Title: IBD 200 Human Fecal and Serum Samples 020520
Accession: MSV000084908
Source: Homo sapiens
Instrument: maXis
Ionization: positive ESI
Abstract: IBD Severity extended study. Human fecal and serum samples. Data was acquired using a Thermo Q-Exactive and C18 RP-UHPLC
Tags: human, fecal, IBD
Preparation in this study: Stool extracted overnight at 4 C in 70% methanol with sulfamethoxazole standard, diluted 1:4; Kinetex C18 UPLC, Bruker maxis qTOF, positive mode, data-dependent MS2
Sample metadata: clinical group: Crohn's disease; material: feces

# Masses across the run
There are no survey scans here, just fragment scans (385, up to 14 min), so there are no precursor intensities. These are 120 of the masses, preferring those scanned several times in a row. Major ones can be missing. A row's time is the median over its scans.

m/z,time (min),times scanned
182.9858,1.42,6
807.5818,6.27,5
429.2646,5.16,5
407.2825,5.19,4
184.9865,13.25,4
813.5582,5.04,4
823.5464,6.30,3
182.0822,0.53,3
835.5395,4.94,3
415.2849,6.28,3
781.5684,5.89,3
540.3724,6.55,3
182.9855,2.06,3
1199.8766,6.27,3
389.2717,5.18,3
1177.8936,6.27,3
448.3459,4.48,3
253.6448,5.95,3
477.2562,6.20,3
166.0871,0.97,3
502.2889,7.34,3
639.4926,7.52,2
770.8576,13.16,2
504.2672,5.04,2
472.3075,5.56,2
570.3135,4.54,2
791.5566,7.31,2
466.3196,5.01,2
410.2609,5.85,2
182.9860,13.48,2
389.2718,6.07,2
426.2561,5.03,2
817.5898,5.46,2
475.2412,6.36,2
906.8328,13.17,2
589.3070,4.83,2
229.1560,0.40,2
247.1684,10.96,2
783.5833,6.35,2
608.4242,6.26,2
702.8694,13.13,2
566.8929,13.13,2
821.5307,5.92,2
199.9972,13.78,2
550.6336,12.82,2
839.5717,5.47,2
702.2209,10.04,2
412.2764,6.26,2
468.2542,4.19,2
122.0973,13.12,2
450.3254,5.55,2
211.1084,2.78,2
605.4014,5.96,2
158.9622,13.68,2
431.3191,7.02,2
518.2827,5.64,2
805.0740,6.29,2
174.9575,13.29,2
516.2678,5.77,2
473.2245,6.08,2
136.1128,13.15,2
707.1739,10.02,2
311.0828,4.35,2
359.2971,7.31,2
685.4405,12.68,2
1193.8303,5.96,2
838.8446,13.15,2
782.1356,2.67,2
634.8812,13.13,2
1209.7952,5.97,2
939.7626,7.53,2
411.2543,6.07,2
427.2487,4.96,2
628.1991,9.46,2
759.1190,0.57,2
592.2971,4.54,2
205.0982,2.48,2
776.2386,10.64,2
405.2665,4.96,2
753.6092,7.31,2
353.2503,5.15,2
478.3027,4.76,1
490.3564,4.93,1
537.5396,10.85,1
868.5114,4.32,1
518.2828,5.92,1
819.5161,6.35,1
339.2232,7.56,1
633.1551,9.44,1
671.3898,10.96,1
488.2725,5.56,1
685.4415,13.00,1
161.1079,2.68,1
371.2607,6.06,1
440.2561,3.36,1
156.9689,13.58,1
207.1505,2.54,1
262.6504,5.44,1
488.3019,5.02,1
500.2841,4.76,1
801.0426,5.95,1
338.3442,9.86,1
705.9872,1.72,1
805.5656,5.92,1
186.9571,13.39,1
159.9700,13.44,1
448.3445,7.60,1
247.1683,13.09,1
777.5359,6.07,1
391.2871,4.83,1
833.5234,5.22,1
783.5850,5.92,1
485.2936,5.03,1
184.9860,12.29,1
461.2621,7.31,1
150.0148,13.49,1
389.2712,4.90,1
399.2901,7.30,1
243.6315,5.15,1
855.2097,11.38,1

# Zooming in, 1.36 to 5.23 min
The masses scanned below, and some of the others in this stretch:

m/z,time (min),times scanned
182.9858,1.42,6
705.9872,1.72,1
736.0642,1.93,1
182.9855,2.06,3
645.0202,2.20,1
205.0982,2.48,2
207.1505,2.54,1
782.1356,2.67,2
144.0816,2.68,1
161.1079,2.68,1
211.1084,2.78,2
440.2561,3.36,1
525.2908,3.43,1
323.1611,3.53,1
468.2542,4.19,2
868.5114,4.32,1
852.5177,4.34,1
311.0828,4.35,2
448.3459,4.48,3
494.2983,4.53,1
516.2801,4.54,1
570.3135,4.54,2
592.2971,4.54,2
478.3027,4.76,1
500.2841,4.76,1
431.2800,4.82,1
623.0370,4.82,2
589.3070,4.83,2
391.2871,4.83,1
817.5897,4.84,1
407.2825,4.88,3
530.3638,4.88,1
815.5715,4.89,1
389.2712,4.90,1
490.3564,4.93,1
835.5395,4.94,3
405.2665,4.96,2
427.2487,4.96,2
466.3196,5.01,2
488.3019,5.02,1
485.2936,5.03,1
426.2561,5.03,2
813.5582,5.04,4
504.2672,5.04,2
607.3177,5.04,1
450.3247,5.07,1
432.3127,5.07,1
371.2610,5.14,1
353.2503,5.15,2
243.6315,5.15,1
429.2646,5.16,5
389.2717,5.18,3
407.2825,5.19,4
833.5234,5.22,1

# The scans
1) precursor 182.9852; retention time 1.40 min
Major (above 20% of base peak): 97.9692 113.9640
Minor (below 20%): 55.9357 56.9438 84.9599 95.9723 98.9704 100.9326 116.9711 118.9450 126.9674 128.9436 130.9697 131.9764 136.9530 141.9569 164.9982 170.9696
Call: Likely inorganic or metal-containing ion. Estimated probability 0.80.

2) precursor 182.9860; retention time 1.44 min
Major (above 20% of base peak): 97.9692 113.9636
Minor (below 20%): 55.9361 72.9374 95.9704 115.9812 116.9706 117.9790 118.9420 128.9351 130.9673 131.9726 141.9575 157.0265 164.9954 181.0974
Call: Likely inorganic or metal-containing ion. Estimated probability 0.80.

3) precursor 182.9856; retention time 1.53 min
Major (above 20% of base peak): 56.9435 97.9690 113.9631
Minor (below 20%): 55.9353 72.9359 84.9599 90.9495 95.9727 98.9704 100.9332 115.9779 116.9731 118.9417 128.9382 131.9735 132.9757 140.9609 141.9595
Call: Likely inorganic or metal-containing ion. Estimated probability 0.80.

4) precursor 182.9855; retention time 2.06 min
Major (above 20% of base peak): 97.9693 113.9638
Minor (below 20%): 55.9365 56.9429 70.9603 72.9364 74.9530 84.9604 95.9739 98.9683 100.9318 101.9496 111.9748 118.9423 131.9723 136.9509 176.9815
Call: Likely inorganic or metal-containing ion. Estimated probability 0.80.

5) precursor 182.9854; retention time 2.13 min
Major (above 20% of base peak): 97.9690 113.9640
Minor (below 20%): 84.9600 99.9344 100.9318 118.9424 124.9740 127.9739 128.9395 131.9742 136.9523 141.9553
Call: Likely inorganic or metal-containing ion. Estimated probability 0.80.

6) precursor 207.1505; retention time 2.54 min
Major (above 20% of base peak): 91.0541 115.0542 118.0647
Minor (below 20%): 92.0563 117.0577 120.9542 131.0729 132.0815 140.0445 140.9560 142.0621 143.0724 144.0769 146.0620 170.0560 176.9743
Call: The ion is C12H19N2O+. Estimated probability 0.99.
Assigned peaks:
  132.0815: C9H10N+ (C3H9NO lost)
  118.0647: C8H8N+ (C4H11NO lost)
  117.0577: C8H7N+•
  115.0542: C9H7+
  91.0541: C7H7+

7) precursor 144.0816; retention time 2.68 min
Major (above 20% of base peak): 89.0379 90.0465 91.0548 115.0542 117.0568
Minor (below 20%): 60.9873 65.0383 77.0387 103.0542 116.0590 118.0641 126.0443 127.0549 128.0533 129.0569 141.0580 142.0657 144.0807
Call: The ion is C10H10N+. Estimated probability 1.00. Likely class: Indoles and derivatives.
Assigned peaks:
  144.0807: C10H10N+ precursor
  127.0549: C10H7+ (NH3 lost)
  117.0568: C8H7N+•
  115.0542: C9H7+ (CH3N lost)
  103.0542: C8H7+ (C2H3N lost)
  91.0548: C7H7+ (C3H3N lost)
  90.0465: C7H6+•
  89.0379: C7H5+ (C3H5N lost)
  77.0387: C6H5+ (C4H5N lost)
  65.0383: C5H5+ (C5H5N lost)

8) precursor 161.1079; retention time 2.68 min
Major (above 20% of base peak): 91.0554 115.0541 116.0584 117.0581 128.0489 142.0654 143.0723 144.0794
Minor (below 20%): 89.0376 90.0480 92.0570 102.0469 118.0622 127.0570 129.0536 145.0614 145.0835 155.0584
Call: Likely Tryptamine, NCCc1c[nH]c2ccccc12 (C10H12N2, [M+H]+).

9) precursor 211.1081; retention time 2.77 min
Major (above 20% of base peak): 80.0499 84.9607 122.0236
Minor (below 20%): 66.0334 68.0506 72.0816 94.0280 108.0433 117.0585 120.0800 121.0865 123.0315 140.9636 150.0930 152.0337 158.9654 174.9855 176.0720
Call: Ion C10H15N2O3+, likely [M+H]+ of C10H14N2O3; structure open. Estimated probability 0.74.
Assigned peaks:
  152.0337: C7H6NO3+ (C3H9N lost)
  122.0236: C6H4NO2+ (C4H11NO lost)
  120.0800: C8H10N+ (C2H5NO3 lost)
  108.0433: C6H6NO+
  94.0280: C5H4NO+
  80.0499: C5H6N+
  72.0816: C4H10N+
  66.0334: C4H4N+

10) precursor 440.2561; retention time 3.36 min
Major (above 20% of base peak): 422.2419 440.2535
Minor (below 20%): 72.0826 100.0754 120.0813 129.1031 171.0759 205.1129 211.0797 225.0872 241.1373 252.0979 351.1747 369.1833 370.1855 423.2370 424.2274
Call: Losses from the precursor: H2O to 422.2419. By mass alone: 171.0759 C7H11N2O3+, 129.1031 C6H13N2O+, 120.0813 C8H10N+. Commonly read as 120.0813 (phenylalanine immonium), though other structures fit.

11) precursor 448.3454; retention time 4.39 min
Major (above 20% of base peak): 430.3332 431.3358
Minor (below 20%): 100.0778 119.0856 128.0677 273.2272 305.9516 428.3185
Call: The ion is C27H46NO4+. Estimated probability 0.98. Likely class: Steroids and steroid derivatives. This scan alone may not settle the call.
Assigned peaks:
  430.3332: C27H44NO3+ (H2O lost)
  119.0856: C9H11+

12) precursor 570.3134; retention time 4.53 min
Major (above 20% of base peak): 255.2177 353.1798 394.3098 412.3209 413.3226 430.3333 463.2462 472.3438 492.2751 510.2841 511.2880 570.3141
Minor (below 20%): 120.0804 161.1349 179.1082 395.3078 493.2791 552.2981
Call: Losses from the precursor: H2O to 552.2981. By mass alone: 120.0804 C8H10N+.

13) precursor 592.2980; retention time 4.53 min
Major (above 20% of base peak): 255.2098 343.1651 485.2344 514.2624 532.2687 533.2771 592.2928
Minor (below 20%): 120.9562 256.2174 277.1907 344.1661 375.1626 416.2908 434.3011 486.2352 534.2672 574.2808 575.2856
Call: Ion C29H47NNaO8S+, likely [M+Na]+ of C29H47NO8S; structure open. Estimated probability 0.82.
Assigned peaks:
  592.2928: C29H47NNaO8S+ precursor
  574.2808: C29H45NNaO7S+ (H2O lost)
  532.2687: C27H43NNaO6S+ (C2H4O2 lost)
  434.3011: C27H41NNaO2+
  375.1626: C21H27O4S+
  255.2098: C19H27+

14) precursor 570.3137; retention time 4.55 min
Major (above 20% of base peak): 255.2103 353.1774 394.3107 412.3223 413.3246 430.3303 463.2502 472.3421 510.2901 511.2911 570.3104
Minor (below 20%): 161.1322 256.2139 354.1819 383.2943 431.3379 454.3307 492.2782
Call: Appears at about the same time as scan 13, and the two masses fit one molecule, C29H47NO8S, as [M+Na]+ there and [M+H]+ here. The ion is then C29H48NO8S+.
Assigned peaks:
  570.3104: C29H48NO8S+ precursor
  510.2901: C27H44NO6S+ (C2H4O2 lost)
  492.2782: C27H42NO5S+ (C2H6O3 lost)
  472.3421: C29H46NO4+ (H2O4S lost)
  463.2502: C26H39O5S+
  454.3307: C26H46O6+•
  430.3303: C27H44NO3+
  383.2943: C26H39O2+
  353.1774: C19H29O4S+
  255.2103: C19H27+
  161.1322: C12H17+

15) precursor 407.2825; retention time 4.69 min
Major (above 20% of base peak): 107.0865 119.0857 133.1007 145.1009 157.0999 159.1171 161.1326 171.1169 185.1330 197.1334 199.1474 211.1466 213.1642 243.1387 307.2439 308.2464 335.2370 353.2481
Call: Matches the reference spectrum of 3-alpha-7-beta-12-keto. Formula C24H38O5, ion [M+H]+, structure C1(C(C)CCC(=O)O)CCC2C3C(O)CC4CC(O)CCC4(C)C3CC(=O)C12C. (Lipids and lipid-like molecules > Steroids and steroid derivatives).
Assigned peaks:
  353.2481: C24H33O2+ (3 H2O lost)
  335.2370: C24H31O+
  213.1642: C16H21+
  211.1466: C16H19+
  199.1474: C15H19+
  197.1334: C15H17+
  185.1330: C14H17+
  171.1169: C13H15+
  161.1326: C12H17+
  159.1171: C12H15+
  145.1009: C11H13+
  133.1007: C10H13+
  119.0857: C9H11+
  107.0865: C8H11+

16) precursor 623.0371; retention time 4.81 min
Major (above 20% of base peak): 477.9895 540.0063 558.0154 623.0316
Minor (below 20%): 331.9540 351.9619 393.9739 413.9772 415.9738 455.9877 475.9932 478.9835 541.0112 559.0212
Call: Likely inorganic or metal-containing ion. This scan alone may not settle the call. Estimated probability 0.78.

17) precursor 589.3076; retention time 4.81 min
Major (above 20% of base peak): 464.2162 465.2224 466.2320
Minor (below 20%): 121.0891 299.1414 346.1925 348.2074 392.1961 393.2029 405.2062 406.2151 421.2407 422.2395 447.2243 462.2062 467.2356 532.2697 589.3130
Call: Ion C33H41N4O6+, likely [M+H]+ of C33H40N4O6; structure open. Estimated probability 0.85. Likely class: Tetrapyrroles and derivatives.
Assigned peaks:
  532.2697: C32H38NO6+ (CH3N3 lost)
  466.2320: C26H32N3O5+
  465.2224: C26H31N3O5+•
  464.2162: C26H30N3O5+
  462.2062: C31H28NO3+
  421.2407: C28H29N4+
  406.2151: C29H28NO+
  405.2062: C26H29O4+
  393.2029: C20H29N2O6+
  392.1961: C23H26N3O3+
  348.2074: C22H26N3O+
Possible structures for C33H40N4O6 [M+H]+ (probability):
  CC=C1C(=CC2=NC(=Cc3[nH]c(CC4NC(=O)C(CC)=C4C)c(C)c3CCC(=O)O)C(CCC(=O)O)=C2C)NC(=O)C1C (in silico) 0.13
  something else 0.87

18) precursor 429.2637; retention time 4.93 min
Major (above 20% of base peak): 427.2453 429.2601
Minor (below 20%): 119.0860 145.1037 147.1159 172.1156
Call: The ion is C24H38NaO5+.

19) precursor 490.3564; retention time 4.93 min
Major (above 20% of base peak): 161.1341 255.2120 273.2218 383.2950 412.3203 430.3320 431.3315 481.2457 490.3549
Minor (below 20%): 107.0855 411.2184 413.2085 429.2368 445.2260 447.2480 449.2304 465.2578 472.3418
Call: The ion is C29H48NO5+. Estimated probability 0.96. Likely class: Steroids and steroid derivatives.
Assigned peaks:
  490.3549: C29H48NO5+ precursor
  472.3418: C29H46NO4+ (H2O lost)
  430.3320: C27H44NO3+ (C2H4O2 lost)
  412.3203: C27H42NO2+ (C2H6O3 lost)
  383.2950: C26H39O2+
  273.2218: C19H29O+
  255.2120: C19H27+
  107.0855: C8H11+
Possible structures for C29H47NO5 [M+H]+ (probability):
  CC(=O)OC1CC2C3CCC4C(=O)C(O)CCC4(C)C3CCC2(C)C1C(C)C1NCC(C)CC1O 0.07
  CC(=O)OC1CC(CO)CNC12OC1CC3C4CCC5CC(O)CCC5(C)C4CCC3(C)C1C2C (in silico) 0.04
  something else 0.89

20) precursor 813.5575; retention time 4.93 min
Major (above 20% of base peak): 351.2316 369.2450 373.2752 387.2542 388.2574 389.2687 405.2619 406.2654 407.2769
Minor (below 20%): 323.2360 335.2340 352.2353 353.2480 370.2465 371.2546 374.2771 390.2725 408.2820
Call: The ion is C48H77O10+. This scan alone may not settle the call. Estimated probability 0.98.
Assigned peaks:
  407.2769: C24H39O5+
  406.2654: C31H34+•
  405.2619: C24H37O5+
  389.2687: C24H37O4+
  387.2542: C24H35O4+
  373.2752: C24H37O3+
  353.2480: C24H33O2+
  351.2316: C24H31O2+
  323.2360: C23H31O+

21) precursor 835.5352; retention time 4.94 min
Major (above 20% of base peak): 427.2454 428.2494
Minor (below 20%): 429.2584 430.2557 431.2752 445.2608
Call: This mass peaks at the same time as that of scan 15, and the two masses fit one molecule, C24H38O5, as [M+H]+ there and [2M+Na]+ here. The ion is then C48H76NaO10+.
Assigned peaks:
  445.2608: C26H37O6+
Possible structures for C24H38O5 [2M+Na]+ (probability):
  3-Dehydrocholic acid, CC(CCC(=O)O)C1CCC2C3C(O)CC4CC(=O)CCC4(C)C3CC(O)C12C 0.22
  something else 0.78

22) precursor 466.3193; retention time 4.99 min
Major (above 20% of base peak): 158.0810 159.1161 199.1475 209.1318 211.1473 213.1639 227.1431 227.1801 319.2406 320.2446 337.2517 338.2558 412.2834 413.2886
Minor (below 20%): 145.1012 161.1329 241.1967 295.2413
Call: C26H43NO6, seen as [M+H]+. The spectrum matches glycocholic acid, CC(CCC(=O)NCC(=O)O)C1CCC2C3C(O)CC4CC(O)CCC4(C)C3CC(O)C12C (MSI level 2). Class: Steroids and steroid derivatives.
Assigned peaks:
  412.2834: C26H38NO3+ (3 H2O lost)
  337.2517: C24H33O+
  319.2406: C24H31+
  227.1801: C17H23+
  227.1431: C16H19O+
  213.1639: C16H21+
  211.1473: C16H19+
  209.1318: C16H17+
  199.1475: C15H19+
  161.1329: C12H17+
  159.1161: C12H15+
  158.0810: C7H12NO3+ (piece *C(C)CCC(=O)NCC(=O)O)
  145.1012: C11H13+

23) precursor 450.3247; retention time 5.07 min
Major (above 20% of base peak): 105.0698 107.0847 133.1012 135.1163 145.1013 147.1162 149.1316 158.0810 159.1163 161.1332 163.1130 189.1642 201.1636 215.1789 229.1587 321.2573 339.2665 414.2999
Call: [M+H]+ of C26H43NO5: glycodeoxycholic acid, CC(CCC(=O)NCC(=O)O)C1CCC2C3CCC4CC(O)CCC4(C)C3CC(O)C12C, or an isomer much like it. Estimated probability 0.96. Likely class: Steroids and steroid derivatives.
Assigned peaks:
  414.2999: C26H40NO3+ (2 H2O lost)
  339.2665: C24H35O+
  321.2573: C24H33+
  229.1587: C16H21O+
  215.1789: C16H23+
  201.1636: C15H21+
  189.1642: C14H21+
  161.1332: C12H17+
  159.1163: C12H15+
  158.0810: C7H12NO3+
  149.1316: C11H17+
  147.1162: C11H15+
  145.1013: C11H13+
  135.1163: C10H15+
  133.1012: C10H13+
  107.0847: C8H11+
  105.0698: C8H9+
Possible structures for C26H43NO5 [M+H]+ (probability):
  glycodeoxycholic acid, CC(CCC(=O)NCC(=O)O)C1CCC2C3CCC4CC(O)CCC4(C)C3CC(O)C12C 0.47
  Glycoursodeoxycholic acid, CC(CCC(=O)NCC(=O)O)C1CCC2C3C(O)CC4CC(O)CCC4(C)C3CCC12C 0.11
  Glycohyodeoxycholic acid, CC(CCC(=O)NCC(=O)O)C1CCC2C3CC(O)C4CC(O)CCC4(C)C3CCC12C 0.05
  something else 0.37

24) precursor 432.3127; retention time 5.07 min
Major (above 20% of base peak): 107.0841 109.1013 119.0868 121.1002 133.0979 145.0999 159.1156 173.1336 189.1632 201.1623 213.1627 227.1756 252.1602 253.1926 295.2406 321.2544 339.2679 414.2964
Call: [M+H-H2O]+ of C26H43NO5; probably Glycoursodeoxycholic acid, CC(CCC(=O)NCC(=O)O)C1CCC2C3C(O)CC4CC(O)CCC4(C)C3CCC12C or a near isomer.

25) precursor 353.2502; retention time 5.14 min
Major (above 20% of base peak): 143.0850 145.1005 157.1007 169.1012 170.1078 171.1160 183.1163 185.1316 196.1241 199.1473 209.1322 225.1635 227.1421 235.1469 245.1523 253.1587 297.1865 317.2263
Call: The ion is C24H33O2+. Estimated probability 1.00.
Assigned peaks:
  317.2263: C24H29+ (2 H2O lost)
  297.1865: C20H25O2+ (C4H8 lost)
  253.1587: C18H21O+
  245.1523: C16H21O2+
  235.1469: C18H19+
  227.1421: C16H19O+
  225.1635: C17H21+
  209.1322: C16H17+
  199.1473: C15H19+
  196.1241: C15H16+•
  185.1316: C14H17+
  183.1163: C14H15+
  171.1160: C13H15+
  170.1078: C13H14+•
  169.1012: C13H13+
  157.1007: C12H13+
  145.1005: C11H13+
  143.0850: C11H11+

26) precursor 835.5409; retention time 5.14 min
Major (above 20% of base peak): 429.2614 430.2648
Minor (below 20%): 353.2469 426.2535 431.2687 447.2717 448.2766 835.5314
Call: This mass peaks at the same time as that of scan 15, and the two masses fit one molecule, C24H38O5, as [M+H]+ there and [2M+Na]+ here. So this ion is probably C48H76NaO10+.

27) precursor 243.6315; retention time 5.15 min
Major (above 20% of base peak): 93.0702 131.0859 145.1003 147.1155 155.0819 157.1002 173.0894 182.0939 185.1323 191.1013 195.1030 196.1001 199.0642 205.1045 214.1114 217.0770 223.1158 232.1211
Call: Not annotated.

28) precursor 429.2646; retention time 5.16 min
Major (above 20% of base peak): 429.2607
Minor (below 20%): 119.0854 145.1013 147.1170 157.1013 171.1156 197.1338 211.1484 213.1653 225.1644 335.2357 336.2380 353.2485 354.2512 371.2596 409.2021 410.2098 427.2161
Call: The ion is C24H38NaO5+. Estimated probability 1.00.
Assigned peaks:
  429.2607: C24H38NaO5+ precursor
  371.2596: C24H35O3+
  353.2485: C24H33O2+
  225.1644: C17H21+
  211.1484: C16H19+
  171.1156: C13H15+
  157.1013: C12H13+
  147.1170: C11H15+
  145.1013: C11H13+
  119.0854: C9H11+

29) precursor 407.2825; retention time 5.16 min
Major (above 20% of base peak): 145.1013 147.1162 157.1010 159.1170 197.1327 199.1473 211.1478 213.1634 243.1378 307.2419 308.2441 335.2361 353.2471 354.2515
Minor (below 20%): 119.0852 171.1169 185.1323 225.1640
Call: Putatively 3-alpha-7-beta-12-keto (C24H38O5, [M+H]+): CC(CCC(=O)O)C1CCC2C3C(O)CC4CC(O)CCC4(C)C3CC(=O)C12C. (Lipids and lipid-like molecules / Steroids and steroid derivatives).
Assigned peaks:
  353.2471: C24H33O2+ (3 H2O lost)
  335.2361: C24H31O+
  307.2419: C23H31+
  213.1634: C16H21+
  211.1478: C16H19+
  199.1473: C15H19+
  197.1327: C15H17+
  185.1323: C14H17+
  171.1169: C13H15+
  159.1170: C12H15+
  157.1010: C12H13+
  147.1162: C11H15+
  145.1013: C11H13+
  119.0852: C9H11+

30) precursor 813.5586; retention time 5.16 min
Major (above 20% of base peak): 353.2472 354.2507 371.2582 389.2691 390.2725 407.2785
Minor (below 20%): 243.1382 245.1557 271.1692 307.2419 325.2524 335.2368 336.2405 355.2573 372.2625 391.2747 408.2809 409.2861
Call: The ion is C48H77O10+. Estimated probability 1.00. Likely class: Steroids and steroid derivatives.
Assigned peaks:
  407.2785: C24H39O5+
  389.2691: C24H37O4+
  371.2582: C24H35O3+
  353.2472: C24H33O2+
  335.2368: C24H31O+
  307.2419: C23H31+
  271.1692: C18H23O2+

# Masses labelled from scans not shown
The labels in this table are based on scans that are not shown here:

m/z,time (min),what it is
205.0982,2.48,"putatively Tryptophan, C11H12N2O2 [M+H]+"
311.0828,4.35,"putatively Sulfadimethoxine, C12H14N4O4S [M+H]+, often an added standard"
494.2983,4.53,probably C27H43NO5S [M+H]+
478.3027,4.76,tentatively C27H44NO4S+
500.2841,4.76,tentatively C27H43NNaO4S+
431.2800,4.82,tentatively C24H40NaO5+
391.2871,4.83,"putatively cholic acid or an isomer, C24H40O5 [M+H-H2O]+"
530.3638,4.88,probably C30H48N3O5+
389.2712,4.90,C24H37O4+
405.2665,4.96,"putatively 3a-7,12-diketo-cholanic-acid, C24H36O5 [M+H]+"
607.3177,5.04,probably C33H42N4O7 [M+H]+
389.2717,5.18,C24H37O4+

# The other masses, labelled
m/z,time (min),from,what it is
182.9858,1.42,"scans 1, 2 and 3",probably an inorganic or metal-containing ion
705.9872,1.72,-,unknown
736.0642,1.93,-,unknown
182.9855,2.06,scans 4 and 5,probably an inorganic or metal-containing ion
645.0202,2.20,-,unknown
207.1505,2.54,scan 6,C12H19N2O+
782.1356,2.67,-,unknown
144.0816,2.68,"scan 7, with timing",probably [M+H-NH3]+ of the molecule that gives 161.1079 (likely Tryptamine)
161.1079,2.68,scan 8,"likely Tryptamine, C10H12N2 [M+H]+"
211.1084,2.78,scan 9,probably C10H14N2O3 [M+H]+
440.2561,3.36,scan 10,unknown
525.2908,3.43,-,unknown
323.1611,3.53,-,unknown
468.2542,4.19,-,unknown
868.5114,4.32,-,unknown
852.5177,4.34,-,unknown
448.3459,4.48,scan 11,probably C27H46NO4+
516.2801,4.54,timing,probably [M+Na]+ of the molecule that gives 494.2983 (C27H43NO5S)
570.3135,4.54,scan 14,probably C29H47NO8S [M+H]+
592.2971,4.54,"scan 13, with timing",probably [M+Na]+ of the molecule that gives 570.3135 (C29H47NO8S)
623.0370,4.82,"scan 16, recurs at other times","probably an inorganic or metal-containing ion (perhaps background, or a peak's tail)"
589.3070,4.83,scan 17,probably C33H40N4O6 [M+H]+
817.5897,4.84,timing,probably [2M+H]+ of the molecule that gives 391.2871 (putatively cholic acid or an isomer)
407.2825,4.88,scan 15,"putatively 3-alpha-7-beta-12-keto, C24H38O5 [M+H]+"
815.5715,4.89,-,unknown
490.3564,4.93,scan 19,C29H48NO5+
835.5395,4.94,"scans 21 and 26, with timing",probably [2M+Na]+ of the molecule that gives 407.2825 (putatively 3-alpha-7-beta-12-keto)
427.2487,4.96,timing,"probably [M+Na]+ of the molecule that gives 405.2665 (putatively 3a-7,12-diketo-cholanic-acid)"
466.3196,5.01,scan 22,"putatively glycocholic acid, C26H43NO6 [M+H]+"
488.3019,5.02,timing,probably [M+Na]+ of the molecule that gives 466.3196 (putatively glycocholic acid)
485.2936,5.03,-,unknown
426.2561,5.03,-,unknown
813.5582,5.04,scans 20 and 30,probably C48H77O10+
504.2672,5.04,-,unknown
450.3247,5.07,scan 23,"glycodeoxycholic acid or an isomer, C26H43NO5 [M+H]+"
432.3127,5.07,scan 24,"likely Glycoursodeoxycholic acid or an isomer, C26H43NO5 [M+H-H2O]+"
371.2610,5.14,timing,probably [M+H-2H2O]+ of the molecule that gives 407.2825 (putatively 3-alpha-7-beta-12-keto)
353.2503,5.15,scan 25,C24H33O2+
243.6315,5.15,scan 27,unknown
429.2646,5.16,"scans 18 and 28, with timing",probably [M+Na]+ of the molecule that gives 407.2825 (putatively 3-alpha-7-beta-12-keto)
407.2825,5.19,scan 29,"putatively 3-alpha-7-beta-12-keto, C24H38O5 [M+H]+"
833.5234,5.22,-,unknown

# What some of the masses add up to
- At 2.68 min, 2 masses probably come from one molecule, likely Tryptamine (C10H12N2): 161.1079 [M+H]+ and 144.0816 [M+H-NH3]+.
- At 4.53 min, 2 masses probably come from one molecule, C27H43NO5S: 494.2983 [M+H]+ and 516.2801 [M+Na]+.
- At 4.54 min, 2 masses probably come from one molecule, C29H47NO8S: 570.3135 [M+H]+ and 592.2971 [M+Na]+.
- At 4.83 min, 2 masses probably come from one molecule, putatively cholic acid or an isomer (C24H40O5): 391.2871 [M+H-H2O]+ and 817.5897 [2M+H]+.
- At 4.88 min, 2 masses probably come from one molecule, putatively 3-alpha-7-beta-12-keto (C24H38O5): 407.2825 [M+H]+ and 835.5395 [2M+Na]+.
- At 4.96 min, 2 masses probably come from one molecule, putatively 3a-7,12-diketo-cholanic-acid (C24H36O5): 405.2665 [M+H]+ and 427.2487 [M+Na]+.
- At 5.01 min, 2 masses probably come from one molecule, putatively glycocholic acid (C26H43NO6): 466.3196 [M+H]+ and 488.3019 [M+Na]+.
- At 5.19 min, 3 masses probably come from one molecule, putatively 3-alpha-7-beta-12-keto (C24H38O5): 407.2825 [M+H]+, 429.2646 [M+Na]+ and 371.2610 [M+H-2H2O]+.